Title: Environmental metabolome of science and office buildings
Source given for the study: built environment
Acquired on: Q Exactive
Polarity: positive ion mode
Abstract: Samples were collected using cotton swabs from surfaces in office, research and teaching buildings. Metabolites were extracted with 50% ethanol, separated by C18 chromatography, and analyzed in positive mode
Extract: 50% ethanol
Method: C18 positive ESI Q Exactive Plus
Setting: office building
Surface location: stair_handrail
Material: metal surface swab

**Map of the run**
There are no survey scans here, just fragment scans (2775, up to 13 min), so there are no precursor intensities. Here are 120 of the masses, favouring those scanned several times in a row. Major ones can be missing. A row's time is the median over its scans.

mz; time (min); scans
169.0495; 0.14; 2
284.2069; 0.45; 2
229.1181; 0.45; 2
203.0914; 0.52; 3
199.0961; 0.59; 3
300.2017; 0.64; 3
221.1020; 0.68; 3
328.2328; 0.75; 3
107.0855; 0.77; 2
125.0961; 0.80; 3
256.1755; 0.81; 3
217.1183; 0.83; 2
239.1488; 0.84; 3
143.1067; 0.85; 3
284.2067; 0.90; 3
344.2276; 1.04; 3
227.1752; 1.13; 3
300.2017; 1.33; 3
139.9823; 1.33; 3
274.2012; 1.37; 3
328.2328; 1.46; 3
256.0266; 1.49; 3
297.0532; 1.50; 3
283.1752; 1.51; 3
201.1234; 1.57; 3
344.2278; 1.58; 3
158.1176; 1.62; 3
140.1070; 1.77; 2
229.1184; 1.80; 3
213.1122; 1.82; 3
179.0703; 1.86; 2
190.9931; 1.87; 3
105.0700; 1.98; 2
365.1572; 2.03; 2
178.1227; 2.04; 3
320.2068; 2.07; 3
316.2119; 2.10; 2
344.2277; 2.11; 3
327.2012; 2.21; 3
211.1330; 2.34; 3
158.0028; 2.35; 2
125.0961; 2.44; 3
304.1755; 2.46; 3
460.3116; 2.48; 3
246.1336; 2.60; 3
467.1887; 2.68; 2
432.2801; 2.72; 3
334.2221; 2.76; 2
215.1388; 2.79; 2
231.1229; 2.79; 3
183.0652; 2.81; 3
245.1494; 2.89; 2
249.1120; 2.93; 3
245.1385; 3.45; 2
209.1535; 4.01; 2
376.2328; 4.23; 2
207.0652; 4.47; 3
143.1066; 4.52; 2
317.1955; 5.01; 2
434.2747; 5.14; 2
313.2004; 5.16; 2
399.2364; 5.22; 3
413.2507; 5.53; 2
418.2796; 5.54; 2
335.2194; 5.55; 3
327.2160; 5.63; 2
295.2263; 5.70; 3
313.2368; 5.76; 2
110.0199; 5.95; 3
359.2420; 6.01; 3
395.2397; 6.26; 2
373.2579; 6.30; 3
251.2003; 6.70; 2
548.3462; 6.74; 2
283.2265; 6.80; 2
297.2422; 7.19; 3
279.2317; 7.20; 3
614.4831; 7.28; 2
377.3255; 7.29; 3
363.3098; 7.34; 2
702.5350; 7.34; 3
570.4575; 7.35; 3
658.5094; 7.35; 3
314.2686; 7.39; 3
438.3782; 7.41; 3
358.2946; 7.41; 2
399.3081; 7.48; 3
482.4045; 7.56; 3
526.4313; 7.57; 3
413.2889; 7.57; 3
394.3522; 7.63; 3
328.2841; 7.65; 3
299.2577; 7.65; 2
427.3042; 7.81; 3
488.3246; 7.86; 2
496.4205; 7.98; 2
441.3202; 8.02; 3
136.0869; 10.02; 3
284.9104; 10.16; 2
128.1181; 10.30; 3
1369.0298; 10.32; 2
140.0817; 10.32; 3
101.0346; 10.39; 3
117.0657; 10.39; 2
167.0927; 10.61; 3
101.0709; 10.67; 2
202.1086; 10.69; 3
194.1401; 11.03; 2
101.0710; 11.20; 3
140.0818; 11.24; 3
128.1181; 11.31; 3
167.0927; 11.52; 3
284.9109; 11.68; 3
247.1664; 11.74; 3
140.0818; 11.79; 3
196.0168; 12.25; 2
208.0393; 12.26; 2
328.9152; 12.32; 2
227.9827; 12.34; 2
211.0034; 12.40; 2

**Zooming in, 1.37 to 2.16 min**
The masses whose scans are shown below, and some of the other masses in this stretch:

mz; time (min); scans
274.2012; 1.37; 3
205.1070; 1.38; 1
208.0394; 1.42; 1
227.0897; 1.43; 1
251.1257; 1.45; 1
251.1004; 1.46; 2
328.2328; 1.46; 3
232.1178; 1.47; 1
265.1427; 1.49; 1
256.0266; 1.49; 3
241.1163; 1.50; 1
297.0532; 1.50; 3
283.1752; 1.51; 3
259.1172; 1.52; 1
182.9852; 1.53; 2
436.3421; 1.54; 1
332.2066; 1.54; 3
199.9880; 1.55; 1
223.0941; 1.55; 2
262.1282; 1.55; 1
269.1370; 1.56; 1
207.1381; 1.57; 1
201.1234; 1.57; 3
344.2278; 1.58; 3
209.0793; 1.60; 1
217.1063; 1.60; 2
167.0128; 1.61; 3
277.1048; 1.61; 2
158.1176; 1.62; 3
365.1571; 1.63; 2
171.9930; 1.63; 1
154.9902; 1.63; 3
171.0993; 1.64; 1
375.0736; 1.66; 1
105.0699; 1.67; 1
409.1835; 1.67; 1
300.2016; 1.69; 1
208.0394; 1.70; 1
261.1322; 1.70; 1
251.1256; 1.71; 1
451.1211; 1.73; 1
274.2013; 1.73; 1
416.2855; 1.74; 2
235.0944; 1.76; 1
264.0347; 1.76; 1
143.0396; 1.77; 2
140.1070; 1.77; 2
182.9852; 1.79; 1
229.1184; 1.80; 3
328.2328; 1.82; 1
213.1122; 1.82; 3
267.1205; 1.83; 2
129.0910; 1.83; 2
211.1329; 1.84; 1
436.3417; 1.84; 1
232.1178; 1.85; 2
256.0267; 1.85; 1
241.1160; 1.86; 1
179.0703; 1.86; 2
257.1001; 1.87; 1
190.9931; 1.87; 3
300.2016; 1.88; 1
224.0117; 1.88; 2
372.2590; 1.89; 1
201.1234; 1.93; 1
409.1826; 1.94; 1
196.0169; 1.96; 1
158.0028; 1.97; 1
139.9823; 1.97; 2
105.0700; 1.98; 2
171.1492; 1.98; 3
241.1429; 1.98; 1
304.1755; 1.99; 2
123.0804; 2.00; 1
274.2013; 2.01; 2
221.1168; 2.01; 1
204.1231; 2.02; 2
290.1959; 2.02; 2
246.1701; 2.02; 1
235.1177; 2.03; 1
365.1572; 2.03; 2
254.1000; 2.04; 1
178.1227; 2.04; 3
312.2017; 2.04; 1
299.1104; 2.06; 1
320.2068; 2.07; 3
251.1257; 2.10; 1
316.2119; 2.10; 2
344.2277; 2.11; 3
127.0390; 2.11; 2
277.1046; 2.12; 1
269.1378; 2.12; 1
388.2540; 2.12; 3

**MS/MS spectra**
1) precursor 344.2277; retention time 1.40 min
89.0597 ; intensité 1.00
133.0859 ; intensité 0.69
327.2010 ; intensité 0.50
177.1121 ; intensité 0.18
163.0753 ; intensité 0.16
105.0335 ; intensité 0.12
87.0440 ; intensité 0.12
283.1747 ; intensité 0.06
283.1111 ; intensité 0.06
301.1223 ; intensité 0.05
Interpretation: heptaethylene glycol, OCCOCCOCCOCCOCCOCCOCCO; C14H30O8, [M+NH4]+. No standard was run. Confidence 0.93. Likely class: Organooxygen compounds.
Candidates for C14H30O8 [M+NH4]+, with the chance of each:
heptaethylene glycol, OCCOCCOCCOCCOCCOCCOCCO, p=0.93
none of these, p=0.07
Assigned peaks:
327.2010 C14H31O8+ (NH3 lost)
283.1747 C12H27O7+ (C2H7NO lost)
177.1121 C8H17O4+
163.0753 C10H11O2+
133.0859 C6H13O3+
105.0335 C7H5O+
89.0597 C4H9O2+
87.0440 C4H7O2+

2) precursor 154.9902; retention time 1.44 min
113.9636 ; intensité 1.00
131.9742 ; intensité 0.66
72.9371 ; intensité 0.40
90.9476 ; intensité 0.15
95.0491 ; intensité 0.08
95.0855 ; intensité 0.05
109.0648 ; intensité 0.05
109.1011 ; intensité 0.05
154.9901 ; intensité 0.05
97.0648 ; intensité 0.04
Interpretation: Reads as inorganic or metal-containing ion. Confidence 0.80.

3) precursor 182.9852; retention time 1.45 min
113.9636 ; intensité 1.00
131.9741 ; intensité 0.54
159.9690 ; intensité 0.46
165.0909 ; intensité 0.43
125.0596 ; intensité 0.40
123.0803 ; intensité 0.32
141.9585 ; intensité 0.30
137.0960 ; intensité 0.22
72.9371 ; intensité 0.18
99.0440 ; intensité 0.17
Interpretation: Reads as iron adduct ion (FeC5H7N2O2+). Confidence 0.93.

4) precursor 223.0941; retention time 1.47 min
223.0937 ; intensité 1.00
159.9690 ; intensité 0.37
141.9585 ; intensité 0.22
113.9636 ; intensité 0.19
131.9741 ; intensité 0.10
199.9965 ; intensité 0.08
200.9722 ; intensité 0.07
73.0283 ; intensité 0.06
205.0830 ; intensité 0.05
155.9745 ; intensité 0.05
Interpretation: Best ion formula, uncertain: C10H16NaO4+. This ion alone may not settle the call.

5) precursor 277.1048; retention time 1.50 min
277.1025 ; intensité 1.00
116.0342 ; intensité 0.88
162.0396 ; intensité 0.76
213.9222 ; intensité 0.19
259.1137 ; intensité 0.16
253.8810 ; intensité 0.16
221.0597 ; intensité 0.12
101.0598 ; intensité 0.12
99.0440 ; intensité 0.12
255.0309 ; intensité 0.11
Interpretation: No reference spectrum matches. Formula: undetermined. Fragments with one fitting formula: 116.0342 C4H6NO3+, 101.0598 C5H9O2+, 99.0440 C5H7O2+.

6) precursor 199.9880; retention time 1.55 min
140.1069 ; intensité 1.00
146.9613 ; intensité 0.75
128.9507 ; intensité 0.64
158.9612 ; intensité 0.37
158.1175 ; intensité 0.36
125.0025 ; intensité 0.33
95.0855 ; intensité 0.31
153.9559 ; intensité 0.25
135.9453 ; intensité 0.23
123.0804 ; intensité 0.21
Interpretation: Reads as iron adduct ion (FeC5H8N2O3+). Confidence 0.94.

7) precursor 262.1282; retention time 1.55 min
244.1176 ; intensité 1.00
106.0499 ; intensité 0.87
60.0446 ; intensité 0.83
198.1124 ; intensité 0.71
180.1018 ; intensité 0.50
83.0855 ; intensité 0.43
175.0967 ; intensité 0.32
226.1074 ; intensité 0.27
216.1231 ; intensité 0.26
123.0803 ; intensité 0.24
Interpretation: Ion C11H20NO6+, likely [M+H]+ of C11H19NO6; structure open. Confidence 0.98.
Candidates for C11H19NO6 [M+H]+, with the chance of each:
O=C(O)CCCCCCC(=O)NC(CO)C(=O)O (in silico), p=0.18
none of these, p=0.82
Assigned peaks:
244.1176 C11H18NO5+ (H2O lost)
226.1074 C11H16NO4+ (2 H2O lost)
216.1231 C10H18NO4+ (CH2O2 lost)
198.1124 C10H16NO3+ (CH2O2 + H2O lost)
180.1018 C10H14NO2+
175.0967 C8H15O4+ (C3H5NO2 lost)
123.0803 C8H11O+
106.0499 C3H8NO3+
83.0855 C6H11+
60.0446 C2H6NO+

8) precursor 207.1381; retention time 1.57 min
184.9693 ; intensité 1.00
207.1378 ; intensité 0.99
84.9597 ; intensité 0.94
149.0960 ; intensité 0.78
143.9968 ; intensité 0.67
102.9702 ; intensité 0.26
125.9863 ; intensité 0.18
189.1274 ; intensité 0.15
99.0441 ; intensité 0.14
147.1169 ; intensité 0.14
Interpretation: The ion is C13H19O2+.

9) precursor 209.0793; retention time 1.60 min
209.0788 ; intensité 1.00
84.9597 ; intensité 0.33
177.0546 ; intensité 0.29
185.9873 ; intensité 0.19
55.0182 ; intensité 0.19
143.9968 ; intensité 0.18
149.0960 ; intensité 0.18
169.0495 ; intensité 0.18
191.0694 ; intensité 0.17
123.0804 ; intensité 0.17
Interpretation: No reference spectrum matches. Formula: undetermined. Precursor loses H2O to 191.0694. Fragments with one fitting formula: 169.0495 C8H9O4+, 149.0960 C10H13O+, 123.0804 C8H11O+, 55.0182 C3H3O+.

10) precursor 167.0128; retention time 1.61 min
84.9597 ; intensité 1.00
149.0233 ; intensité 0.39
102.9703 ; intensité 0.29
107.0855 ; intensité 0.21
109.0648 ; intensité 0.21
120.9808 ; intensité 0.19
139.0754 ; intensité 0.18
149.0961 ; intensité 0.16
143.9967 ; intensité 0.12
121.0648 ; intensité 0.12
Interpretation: Reads as inorganic or metal-containing ion. This scan alone may not settle the call. Confidence 0.78.

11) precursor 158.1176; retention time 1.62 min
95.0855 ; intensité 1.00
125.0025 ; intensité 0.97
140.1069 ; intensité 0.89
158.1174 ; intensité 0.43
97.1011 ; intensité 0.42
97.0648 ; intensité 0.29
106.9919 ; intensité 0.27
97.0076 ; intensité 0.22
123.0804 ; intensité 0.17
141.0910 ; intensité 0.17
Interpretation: The ion is C8H16NO2+. Confidence 0.99.
Assigned peaks:
158.1174 C8H16NO2+ precursor
141.0910 C8H13O2+ (NH3 lost)
140.1069 C8H14NO+ (H2O lost)
123.0804 C8H11O+ (H2O + NH3 lost)
97.1011 C7H13+ (CH3NO2 lost)
97.0648 C6H9O+ (C2H7NO lost)
95.0855 C7H11+ (CH5NO2 lost)

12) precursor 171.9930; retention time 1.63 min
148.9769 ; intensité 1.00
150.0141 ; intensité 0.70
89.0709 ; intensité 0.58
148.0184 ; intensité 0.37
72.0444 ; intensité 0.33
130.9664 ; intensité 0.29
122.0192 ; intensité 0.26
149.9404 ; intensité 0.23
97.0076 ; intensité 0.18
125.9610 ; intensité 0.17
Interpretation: Reads as inorganic or metal-containing ion. This scan alone may not settle the call. Confidence 0.78.

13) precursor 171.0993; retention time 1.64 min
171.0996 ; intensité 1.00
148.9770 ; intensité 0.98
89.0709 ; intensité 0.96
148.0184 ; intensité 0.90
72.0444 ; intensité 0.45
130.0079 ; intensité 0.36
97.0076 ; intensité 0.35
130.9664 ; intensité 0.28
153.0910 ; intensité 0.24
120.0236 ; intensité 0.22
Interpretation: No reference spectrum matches. Formula: undetermined.

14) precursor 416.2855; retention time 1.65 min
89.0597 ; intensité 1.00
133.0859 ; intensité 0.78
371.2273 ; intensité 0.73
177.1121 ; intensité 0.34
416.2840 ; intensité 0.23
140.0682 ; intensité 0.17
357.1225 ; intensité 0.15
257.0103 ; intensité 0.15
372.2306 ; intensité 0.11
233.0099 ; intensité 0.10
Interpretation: Ion C18H42NO9+, likely [M+NH4]+ of C18H38O9; structure open. Confidence 0.81. Likely class: Organooxygen compounds.
Candidates for C18H38O9 [M+NH4]+, with the chance of each:
3,6,9,12,15,18,21,24-octaoxahexacosan-1-ol, CCOCCOCCOCCOCCOCCOCCOCCOCCO, p=0.41
none of these, p=0.59
Assigned peaks:
416.2840 C18H42NO9+ precursor
371.2273 C16H35O9+ (C2H7N lost)
177.1121 C8H17O4+
133.0859 C6H13O3+
89.0597 C4H9O2+

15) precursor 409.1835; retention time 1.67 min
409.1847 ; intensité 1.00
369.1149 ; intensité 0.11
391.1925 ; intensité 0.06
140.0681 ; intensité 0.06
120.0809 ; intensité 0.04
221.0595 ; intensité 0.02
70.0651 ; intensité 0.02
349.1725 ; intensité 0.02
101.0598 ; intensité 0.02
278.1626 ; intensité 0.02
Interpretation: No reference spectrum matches. Formula: undetermined. Fragments with one fitting formula: 120.0809 C8H10N+, 101.0598 C5H9O2+, 70.0651 C4H8N+. Often a marker: 120.0809 (phenylalanine immonium), 70.0651 (proline immonium); isomers are possible.

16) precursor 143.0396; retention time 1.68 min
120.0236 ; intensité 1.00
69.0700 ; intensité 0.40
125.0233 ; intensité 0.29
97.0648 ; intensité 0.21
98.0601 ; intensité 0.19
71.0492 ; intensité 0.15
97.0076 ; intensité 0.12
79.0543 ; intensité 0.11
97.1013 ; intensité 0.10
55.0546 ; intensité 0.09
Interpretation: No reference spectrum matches. Formula: undetermined. Fragments with one fitting formula: 98.0601 C5H8NO+, 97.0648 C6H9O+, 79.0543 C6H7+, 71.0492 C4H7O+, 69.0700 C5H9+.

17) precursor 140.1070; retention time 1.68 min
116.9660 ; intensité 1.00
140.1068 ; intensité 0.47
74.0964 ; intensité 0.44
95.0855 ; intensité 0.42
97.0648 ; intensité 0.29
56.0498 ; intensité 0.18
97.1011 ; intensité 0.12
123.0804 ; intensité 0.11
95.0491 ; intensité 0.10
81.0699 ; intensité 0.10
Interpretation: The ion is C8H14NO+. Confidence 0.93.
Assigned peaks:
140.1068 C8H14NO+ precursor
123.0804 C8H11O+ (NH3 lost)
97.1011 C7H13+ (HNCO lost)
97.0648 C6H9O+ (C2H5N lost)
95.0855 C7H11+ (CH3NO lost)
95.0491 C6H7O+ (C2H7N lost)
81.0699 C6H9+ (C2H5NO lost)
74.0964 C4H12N+ (C4H2O lost)
56.0498 C3H6N+ (C5H8O lost)

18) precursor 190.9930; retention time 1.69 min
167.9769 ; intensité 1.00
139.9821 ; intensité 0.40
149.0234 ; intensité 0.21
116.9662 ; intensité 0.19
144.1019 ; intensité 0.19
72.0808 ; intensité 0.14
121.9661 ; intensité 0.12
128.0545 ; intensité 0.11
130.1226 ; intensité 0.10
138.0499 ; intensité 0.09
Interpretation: Reads as inorganic or metal-containing ion. Confidence 0.80.

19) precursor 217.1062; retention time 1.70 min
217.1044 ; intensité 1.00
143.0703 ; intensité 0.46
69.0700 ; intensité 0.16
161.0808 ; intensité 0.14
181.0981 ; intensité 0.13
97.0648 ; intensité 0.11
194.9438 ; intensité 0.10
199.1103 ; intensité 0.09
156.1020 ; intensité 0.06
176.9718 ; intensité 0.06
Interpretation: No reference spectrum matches. Formula: undetermined. Fragments with one fitting formula: 161.0808 C7H13O4+, 156.1020 C8H14NO2+, 143.0703 C7H11O3+, 97.0648 C6H9O+, 69.0700 C5H9+.

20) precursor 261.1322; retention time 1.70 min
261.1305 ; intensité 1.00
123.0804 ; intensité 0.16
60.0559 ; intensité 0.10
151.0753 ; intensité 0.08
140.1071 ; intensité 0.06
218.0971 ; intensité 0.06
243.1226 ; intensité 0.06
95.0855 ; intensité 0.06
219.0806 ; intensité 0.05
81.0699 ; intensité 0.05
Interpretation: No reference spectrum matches. Formula: undetermined. Precursor loses H2O to 243.1226, C6H12O6 to 81.0699. Fragments with one fitting formula: 140.1071 C8H14NO+, 123.0804 C8H11O+, 95.0855 C7H11+, 81.0699 C6H9+.

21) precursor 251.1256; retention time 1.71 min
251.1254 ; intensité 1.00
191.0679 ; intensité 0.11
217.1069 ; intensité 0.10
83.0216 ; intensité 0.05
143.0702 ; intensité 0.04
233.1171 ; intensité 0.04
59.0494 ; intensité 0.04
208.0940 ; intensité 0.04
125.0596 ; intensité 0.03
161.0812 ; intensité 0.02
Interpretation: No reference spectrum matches. Formula: undetermined. Fragments with one fitting formula: 143.0702 C7H11O3+, 125.0596 C7H9O2+, 59.0494 C3H7O+.

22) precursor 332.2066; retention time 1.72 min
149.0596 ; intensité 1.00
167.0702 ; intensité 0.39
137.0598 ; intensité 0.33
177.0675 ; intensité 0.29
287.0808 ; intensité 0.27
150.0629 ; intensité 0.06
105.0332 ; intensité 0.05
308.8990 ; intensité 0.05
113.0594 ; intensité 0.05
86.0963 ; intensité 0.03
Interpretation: Ion C16H30NO6+, likely [M+NH4]+ of C16H26O6; structure open. This scan alone may not settle the call. Confidence 0.72.
Assigned peaks:
167.0702 C9H11O3+
149.0596 C9H9O2+
137.0598 C8H9O2+
113.0594 C6H9O2+
105.0332 C7H5O+

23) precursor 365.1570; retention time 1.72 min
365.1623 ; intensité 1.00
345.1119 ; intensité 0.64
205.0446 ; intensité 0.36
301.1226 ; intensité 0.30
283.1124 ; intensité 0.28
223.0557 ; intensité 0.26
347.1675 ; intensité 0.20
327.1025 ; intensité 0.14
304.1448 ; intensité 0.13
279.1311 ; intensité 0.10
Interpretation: This mass peaks at the same time as that of scan 1, and the two masses fit one molecule, C14H30O8, as [M+NH4]+ there and [M+K]+ here. Going by this scan only: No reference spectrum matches. Formula: undetermined.

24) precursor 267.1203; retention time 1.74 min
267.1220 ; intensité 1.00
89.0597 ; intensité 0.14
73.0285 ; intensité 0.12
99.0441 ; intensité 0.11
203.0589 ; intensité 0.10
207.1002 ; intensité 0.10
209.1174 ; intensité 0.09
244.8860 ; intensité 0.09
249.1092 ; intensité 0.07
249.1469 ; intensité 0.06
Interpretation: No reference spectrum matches. Ranked ion formulas (unconfirmed): C12H20NaO5+, score 0.17. Precursor loses H2O to 249.1092, C2H4O2 to 207.1002. Fragments with one fitting formula: 99.0441 C5H7O2+, 89.0597 C4H9O2+, 73.0285 C3H5O2+. Often a marker: 89.0597 (polyethylene glycol unit); isomers are possible.

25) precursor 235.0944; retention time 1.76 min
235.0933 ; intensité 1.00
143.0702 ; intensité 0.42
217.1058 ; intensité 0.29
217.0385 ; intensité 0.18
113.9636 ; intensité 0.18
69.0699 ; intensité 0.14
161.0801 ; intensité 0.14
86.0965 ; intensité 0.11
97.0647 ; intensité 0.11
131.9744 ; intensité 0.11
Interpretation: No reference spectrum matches. Formula: undetermined. Fragments with one fitting formula: 143.0702 C7H11O3+, 97.0647 C6H9O+, 86.0965 C5H12N+, 69.0699 C5H9+. Often a marker: 86.0965 (leucine or isoleucine immonium); isomers are possible.

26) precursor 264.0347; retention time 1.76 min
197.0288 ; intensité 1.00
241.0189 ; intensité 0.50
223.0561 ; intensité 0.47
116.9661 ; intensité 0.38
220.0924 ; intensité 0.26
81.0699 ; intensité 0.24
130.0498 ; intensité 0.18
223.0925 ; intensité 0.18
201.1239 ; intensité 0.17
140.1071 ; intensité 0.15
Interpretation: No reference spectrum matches. Formula: undetermined. Fragments with one fitting formula: 130.0498 C5H8NO3+.

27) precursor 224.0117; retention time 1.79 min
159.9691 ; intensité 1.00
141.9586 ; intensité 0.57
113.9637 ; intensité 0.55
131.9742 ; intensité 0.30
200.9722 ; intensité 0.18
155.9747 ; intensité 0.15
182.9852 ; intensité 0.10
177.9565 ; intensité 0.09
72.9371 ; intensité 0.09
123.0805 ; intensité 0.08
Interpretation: Reads as iron adduct ion (FeC7H10N3O2+). Confidence 0.86.

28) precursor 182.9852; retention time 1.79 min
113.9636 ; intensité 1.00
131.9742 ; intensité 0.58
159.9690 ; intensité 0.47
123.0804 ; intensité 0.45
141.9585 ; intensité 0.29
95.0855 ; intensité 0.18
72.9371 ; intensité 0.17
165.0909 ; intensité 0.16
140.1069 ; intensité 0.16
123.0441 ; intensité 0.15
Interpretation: Reads as iron adduct ion (FeC5H7N2O2+). This scan alone may not settle the call. Confidence 0.92.

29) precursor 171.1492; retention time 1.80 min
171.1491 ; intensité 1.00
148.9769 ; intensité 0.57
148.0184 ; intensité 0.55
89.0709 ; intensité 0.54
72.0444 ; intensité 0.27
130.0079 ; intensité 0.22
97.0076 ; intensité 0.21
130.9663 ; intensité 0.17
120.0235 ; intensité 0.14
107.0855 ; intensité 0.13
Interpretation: The ion is C9H19N2O+. This scan alone may not settle the call.

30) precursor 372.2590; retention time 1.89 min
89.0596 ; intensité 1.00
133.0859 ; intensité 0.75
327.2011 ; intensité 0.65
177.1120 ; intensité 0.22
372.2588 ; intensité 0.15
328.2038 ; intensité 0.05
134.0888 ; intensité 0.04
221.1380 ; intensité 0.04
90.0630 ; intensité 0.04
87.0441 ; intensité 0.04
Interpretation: Ion C16H38NO8+, likely [M+NH4]+ of C16H34O8; structure open. Confidence 0.94. Likely class: Organooxygen compounds.
Candidates for C16H34O8 [M+NH4]+, with the chance of each:
CCOCCOCCOCCOCCOCCOCCOCCO, p=0.20
none of these, p=0.80
Assigned peaks:
372.2588 C16H38NO8+ precursor
327.2011 C14H31O8+ (C2H7N lost)
177.1120 C8H17O4+
133.0859 C6H13O3+
89.0596 C4H9O2+

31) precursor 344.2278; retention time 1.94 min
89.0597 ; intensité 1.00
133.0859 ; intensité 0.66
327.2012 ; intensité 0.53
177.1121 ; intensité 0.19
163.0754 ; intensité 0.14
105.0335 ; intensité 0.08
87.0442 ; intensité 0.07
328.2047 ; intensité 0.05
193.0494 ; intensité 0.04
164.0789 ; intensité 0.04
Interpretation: heptaethylene glycol, OCCOCCOCCOCCOCCOCCOCCO; C14H30O8, [M+NH4]+. No standard was run. Confidence 0.95. Likely class: Organooxygen compounds.
Candidates for C14H30O8 [M+NH4]+, with the chance of each:
heptaethylene glycol, OCCOCCOCCOCCOCCOCCOCCO, p=0.95
none of these, p=0.05
Assigned peaks:
327.2012 C14H31O8+ (NH3 lost)
177.1121 C8H17O4+
163.0754 C10H11O2+
133.0859 C6H13O3+
105.0335 C7H5O+
89.0597 C4H9O2+
87.0442 C4H7O2+

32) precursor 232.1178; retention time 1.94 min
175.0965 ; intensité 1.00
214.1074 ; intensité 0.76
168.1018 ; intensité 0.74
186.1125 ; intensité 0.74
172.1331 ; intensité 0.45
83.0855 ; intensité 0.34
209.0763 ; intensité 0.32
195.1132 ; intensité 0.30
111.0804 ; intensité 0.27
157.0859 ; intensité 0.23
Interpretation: Formula C10H17NO5, ion [M+H]+. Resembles Suberyl glycine (O=C(O)CCCCCCC(O)=NCC(=O)O) but not peak for peak; possibly an isomer. Compound class: Organic acids and derivatives > Carboxylic acids and derivatives.
Assigned peaks:
214.1074 C10H16NO4+ (H2O lost)
186.1125 C9H16NO3+ (CH2O2 lost)
175.0965 C8H15O4+ (C2H3NO lost)
168.1018 C9H14NO2+ (CH2O2 + H2O lost)
157.0859 C8H13O3+ (C2H5NO2 lost)
111.0804 C7H11O+
83.0855 C6H11+

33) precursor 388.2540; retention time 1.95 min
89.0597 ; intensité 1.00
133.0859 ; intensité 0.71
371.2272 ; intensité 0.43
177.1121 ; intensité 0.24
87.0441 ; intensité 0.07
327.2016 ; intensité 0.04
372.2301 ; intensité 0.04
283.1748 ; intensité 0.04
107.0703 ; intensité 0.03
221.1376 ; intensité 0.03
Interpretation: Octaethylene glycol, OCCOCCOCCOCCOCCOCCOCCOCCO; C16H34O9, [M+NH4]+. No standard was run. Confidence 0.91. Likely class: Organooxygen compounds.
Candidates for C16H34O9 [M+NH4]+, with the chance of each:
Octaethylene glycol, OCCOCCOCCOCCOCCOCCOCCOCCO, p=0.91
none of these, p=0.09
Assigned peaks:
371.2272 C16H35O9+ (NH3 lost)
327.2016 C14H31O8+ (C2H7NO lost)
283.1748 C12H27O7+
177.1121 C8H17O4+
133.0859 C6H13O3+
89.0597 C4H9O2+
87.0441 C4H7O2+

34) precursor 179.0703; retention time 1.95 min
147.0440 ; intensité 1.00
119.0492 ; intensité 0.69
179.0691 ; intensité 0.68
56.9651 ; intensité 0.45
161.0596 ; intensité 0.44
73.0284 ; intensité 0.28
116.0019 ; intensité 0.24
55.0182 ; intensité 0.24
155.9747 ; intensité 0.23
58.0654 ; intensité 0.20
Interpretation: Ion C10H11O3+, likely [M+H]+ of C10H10O3; structure open. Confidence 0.96.
Candidates for C10H10O3 [M+H]+, with the chance of each:
Coniferyl aldehyde, COc1cc(C=CC=O)ccc1O, p=0.16
3-(3-hydroxy-4-methoxyphenyl)prop-2-enal, COc1ccc(C=CC=O)cc1O, p=0.05
Methyl 4-hydroxycinnamate, COC(=O)C=Cc1ccc(O)cc1, p=0.05
none of these, p=0.74
Assigned peaks:
179.0691 C10H11O3+ precursor
161.0596 C10H9O2+ (H2O lost)
147.0440 C9H7O2+ (CH4O lost)
119.0492 C8H7O+ (C2H4O2 lost)
73.0284 C3H5O2+
55.0182 C3H3O+

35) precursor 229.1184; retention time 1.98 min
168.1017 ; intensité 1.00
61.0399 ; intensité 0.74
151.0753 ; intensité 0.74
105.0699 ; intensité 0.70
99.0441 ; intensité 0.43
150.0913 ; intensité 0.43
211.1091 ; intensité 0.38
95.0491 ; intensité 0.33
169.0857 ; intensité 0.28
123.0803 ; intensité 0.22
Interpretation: Ion C10H17N2O4+, likely [M+H]+ of C10H16N2O4; structure open. Confidence 0.87.
Assigned peaks:
169.0857 C9H13O3+ (CH4N2O lost)
168.1017 C9H14NO2+ (CH3NO2 lost)
151.0753 C9H11O2+ (CH6N2O2 lost)
150.0913 C9H12NO+ (CH5NO3 lost)
123.0803 C8H11O+
105.0699 C8H9+
99.0441 C5H7O2+
95.0491 C6H7O+

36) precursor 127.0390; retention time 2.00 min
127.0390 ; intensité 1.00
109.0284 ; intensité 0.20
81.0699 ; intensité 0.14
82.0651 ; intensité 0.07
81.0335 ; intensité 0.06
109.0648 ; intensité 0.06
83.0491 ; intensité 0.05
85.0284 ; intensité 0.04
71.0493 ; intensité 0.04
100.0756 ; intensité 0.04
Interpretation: The ion is C6H7O3+. Confidence 1.00.
Assigned peaks:
127.0390 C6H7O3+ precursor
109.0284 C6H5O2+ (H2O lost)
85.0284 C4H5O2+ (C2H2O lost)
83.0491 C5H7O+ (CO2 lost)
81.0335 C5H5O+ (CH2O2 lost)
71.0493 C4H7O+ (C2O2 lost)

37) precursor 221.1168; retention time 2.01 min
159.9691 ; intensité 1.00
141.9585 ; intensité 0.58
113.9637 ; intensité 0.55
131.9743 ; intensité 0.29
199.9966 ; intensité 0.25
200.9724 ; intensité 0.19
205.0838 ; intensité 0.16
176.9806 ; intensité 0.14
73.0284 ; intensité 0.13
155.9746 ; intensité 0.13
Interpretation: Best ion formula, uncertain: C13H17O3+. This spectrum alone may not be enough to confirm it. Some main peaks are unassigned, so the spectrum may be mixed.

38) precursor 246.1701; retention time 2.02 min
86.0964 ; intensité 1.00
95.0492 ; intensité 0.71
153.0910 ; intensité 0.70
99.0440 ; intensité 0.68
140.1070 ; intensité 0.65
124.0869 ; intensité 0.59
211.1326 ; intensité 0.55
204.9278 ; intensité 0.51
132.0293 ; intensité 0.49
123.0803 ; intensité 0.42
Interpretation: The ion is C12H24NO4+. Confidence 1.00.
Assigned peaks:
211.1326 C12H19O3+ (H2O + NH3 lost)
153.0910 C9H13O2+
123.0803 C8H11O+
99.0440 C5H7O2+
95.0492 C6H7O+

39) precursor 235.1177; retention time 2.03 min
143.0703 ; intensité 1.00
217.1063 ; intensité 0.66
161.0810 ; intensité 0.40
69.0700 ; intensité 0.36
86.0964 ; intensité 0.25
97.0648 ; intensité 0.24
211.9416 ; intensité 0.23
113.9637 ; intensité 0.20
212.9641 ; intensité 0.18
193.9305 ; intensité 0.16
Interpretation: C10H19O6+ fits the precursor's mass; [M+H]+ of C10H18O6. Structure not assigned.
Assigned peaks:
217.1063 C10H17O5+ (H2O lost)
161.0810 C7H13O4+ (C3H6O2 lost)
143.0703 C7H11O3+ (C3H8O3 lost)
97.0648 C6H9O+
69.0700 C5H9+

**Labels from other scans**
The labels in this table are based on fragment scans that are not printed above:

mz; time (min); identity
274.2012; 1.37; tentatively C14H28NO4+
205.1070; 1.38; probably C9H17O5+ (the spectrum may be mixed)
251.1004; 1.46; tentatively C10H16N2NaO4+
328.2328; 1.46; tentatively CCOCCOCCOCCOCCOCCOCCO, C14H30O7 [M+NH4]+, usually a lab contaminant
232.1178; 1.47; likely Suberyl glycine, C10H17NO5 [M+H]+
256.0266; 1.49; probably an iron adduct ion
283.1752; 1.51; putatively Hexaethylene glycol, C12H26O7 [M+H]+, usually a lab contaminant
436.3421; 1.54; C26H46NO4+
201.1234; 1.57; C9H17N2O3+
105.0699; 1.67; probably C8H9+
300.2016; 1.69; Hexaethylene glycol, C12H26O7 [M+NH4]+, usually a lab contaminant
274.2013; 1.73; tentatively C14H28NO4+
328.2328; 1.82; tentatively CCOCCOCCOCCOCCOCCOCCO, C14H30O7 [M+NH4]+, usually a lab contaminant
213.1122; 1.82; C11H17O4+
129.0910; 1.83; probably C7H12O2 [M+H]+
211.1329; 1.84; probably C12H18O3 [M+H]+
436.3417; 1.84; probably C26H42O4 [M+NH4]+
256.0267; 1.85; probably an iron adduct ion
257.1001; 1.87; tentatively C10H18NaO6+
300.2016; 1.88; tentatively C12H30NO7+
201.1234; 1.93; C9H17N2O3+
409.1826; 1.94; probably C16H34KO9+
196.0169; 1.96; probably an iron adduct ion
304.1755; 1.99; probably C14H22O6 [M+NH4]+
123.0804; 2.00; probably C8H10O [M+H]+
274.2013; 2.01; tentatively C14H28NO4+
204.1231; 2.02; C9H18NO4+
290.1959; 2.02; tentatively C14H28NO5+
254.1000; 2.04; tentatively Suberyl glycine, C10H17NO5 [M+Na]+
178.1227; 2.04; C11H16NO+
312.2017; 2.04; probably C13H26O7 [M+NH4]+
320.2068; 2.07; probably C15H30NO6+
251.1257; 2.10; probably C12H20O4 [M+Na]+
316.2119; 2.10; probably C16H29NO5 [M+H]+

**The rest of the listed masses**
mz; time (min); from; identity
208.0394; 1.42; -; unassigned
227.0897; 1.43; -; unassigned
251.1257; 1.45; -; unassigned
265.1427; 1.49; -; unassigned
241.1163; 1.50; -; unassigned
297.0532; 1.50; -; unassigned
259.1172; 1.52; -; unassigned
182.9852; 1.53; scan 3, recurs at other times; probably an iron adduct ion (perhaps background, or a peak's tail)
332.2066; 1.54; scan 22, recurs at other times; probably C16H26O6 [M+NH4]+ (perhaps background, or a peak's tail)
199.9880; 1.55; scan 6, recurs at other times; probably an iron adduct ion (perhaps background, or a peak's tail)
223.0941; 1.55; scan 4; tentatively C10H16NaO4+
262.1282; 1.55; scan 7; probably C11H19NO6 [M+H]+
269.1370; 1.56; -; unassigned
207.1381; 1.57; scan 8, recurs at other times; probably C13H19O2+ (perhaps background, or a peak's tail)
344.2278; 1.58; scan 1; heptaethylene glycol, C14H30O8 [M+NH4]+, usually a lab contaminant
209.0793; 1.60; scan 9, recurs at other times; unassigned (perhaps background, or a peak's tail)
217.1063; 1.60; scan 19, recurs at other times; unassigned (perhaps background, or a peak's tail)
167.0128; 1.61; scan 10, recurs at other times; probably an inorganic or metal-containing ion (perhaps background, or a peak's tail)
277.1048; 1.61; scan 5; unassigned
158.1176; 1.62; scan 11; C8H16NO2+
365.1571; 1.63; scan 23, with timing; probably [M+K]+ of the molecule that gives 344.2278 (heptaethylene glycol), usually a lab contaminant
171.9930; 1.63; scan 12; probably an inorganic or metal-containing ion
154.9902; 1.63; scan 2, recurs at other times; probably an inorganic or metal-containing ion (perhaps background, or a peak's tail)
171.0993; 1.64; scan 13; unassigned
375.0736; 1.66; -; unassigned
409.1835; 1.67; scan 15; unassigned
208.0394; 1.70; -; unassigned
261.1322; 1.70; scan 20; unassigned
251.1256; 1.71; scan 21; unassigned
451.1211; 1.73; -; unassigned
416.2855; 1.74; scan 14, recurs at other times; probably C18H38O9 [M+NH4]+ (perhaps background, or a peak's tail)
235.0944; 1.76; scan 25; unassigned
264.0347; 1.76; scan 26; unassigned
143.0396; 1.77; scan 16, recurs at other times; unassigned (perhaps background, or a peak's tail)
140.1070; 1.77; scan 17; C8H14NO+
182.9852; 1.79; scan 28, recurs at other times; probably an iron adduct ion (perhaps background, or a peak's tail)
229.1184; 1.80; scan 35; probably C10H16N2O4 [M+H]+
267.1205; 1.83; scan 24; unassigned
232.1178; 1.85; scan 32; tentatively Suberyl glycine or an isomer, C10H17NO5 [M+H]+
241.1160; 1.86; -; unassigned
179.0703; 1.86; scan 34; probably C10H10O3 [M+H]+
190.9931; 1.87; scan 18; probably an inorganic or metal-containing ion
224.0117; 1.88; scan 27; probably an iron adduct ion
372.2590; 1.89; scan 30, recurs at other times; probably C16H34O8 [M+NH4]+ (perhaps background, or a peak's tail)
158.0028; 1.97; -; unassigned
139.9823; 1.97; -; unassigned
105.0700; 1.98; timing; probably [M+H-H2O]+ of the molecule that gives 123.0804 (C8H10O)
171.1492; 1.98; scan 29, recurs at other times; probably C9H19N2O+ (perhaps background, or a peak's tail)
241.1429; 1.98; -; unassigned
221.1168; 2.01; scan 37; tentatively C13H17O3+ (the spectrum may be mixed)
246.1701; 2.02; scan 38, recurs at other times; C12H24NO4+ (perhaps background, or a peak's tail)
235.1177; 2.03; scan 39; probably C10H18O6 [M+H]+
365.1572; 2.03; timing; probably [M+K]+ of the molecule that gives 344.2277 (heptaethylene glycol), usually a lab contaminant
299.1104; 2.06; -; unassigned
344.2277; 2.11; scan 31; heptaethylene glycol, C14H30O8 [M+NH4]+, usually a lab contaminant
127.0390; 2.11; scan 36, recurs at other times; C6H7O3+ (perhaps background, or a peak's tail)
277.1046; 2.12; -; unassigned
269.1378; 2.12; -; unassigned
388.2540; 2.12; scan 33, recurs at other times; Octaethylene glycol, C16H34O9 [M+NH4]+, usually a lab contaminant (perhaps background, or a peak's tail)

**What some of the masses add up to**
- At 1.58 min, 2 masses probably come from one molecule, heptaethylene glycol (C14H30O8), usually a lab contaminant: 344.2278 [M+NH4]+ and 365.1571 [M+K]+.
- At 2.00 min, 2 masses probably come from one molecule, C8H10O: 123.0804 [M+H]+ and 105.0700 [M+H-H2O]+.
- At 2.11 min, 2 masses probably come from one molecule, heptaethylene glycol (C14H30O8), usually a lab contaminant: 344.2277 [M+NH4]+ and 365.1572 [M+K]+.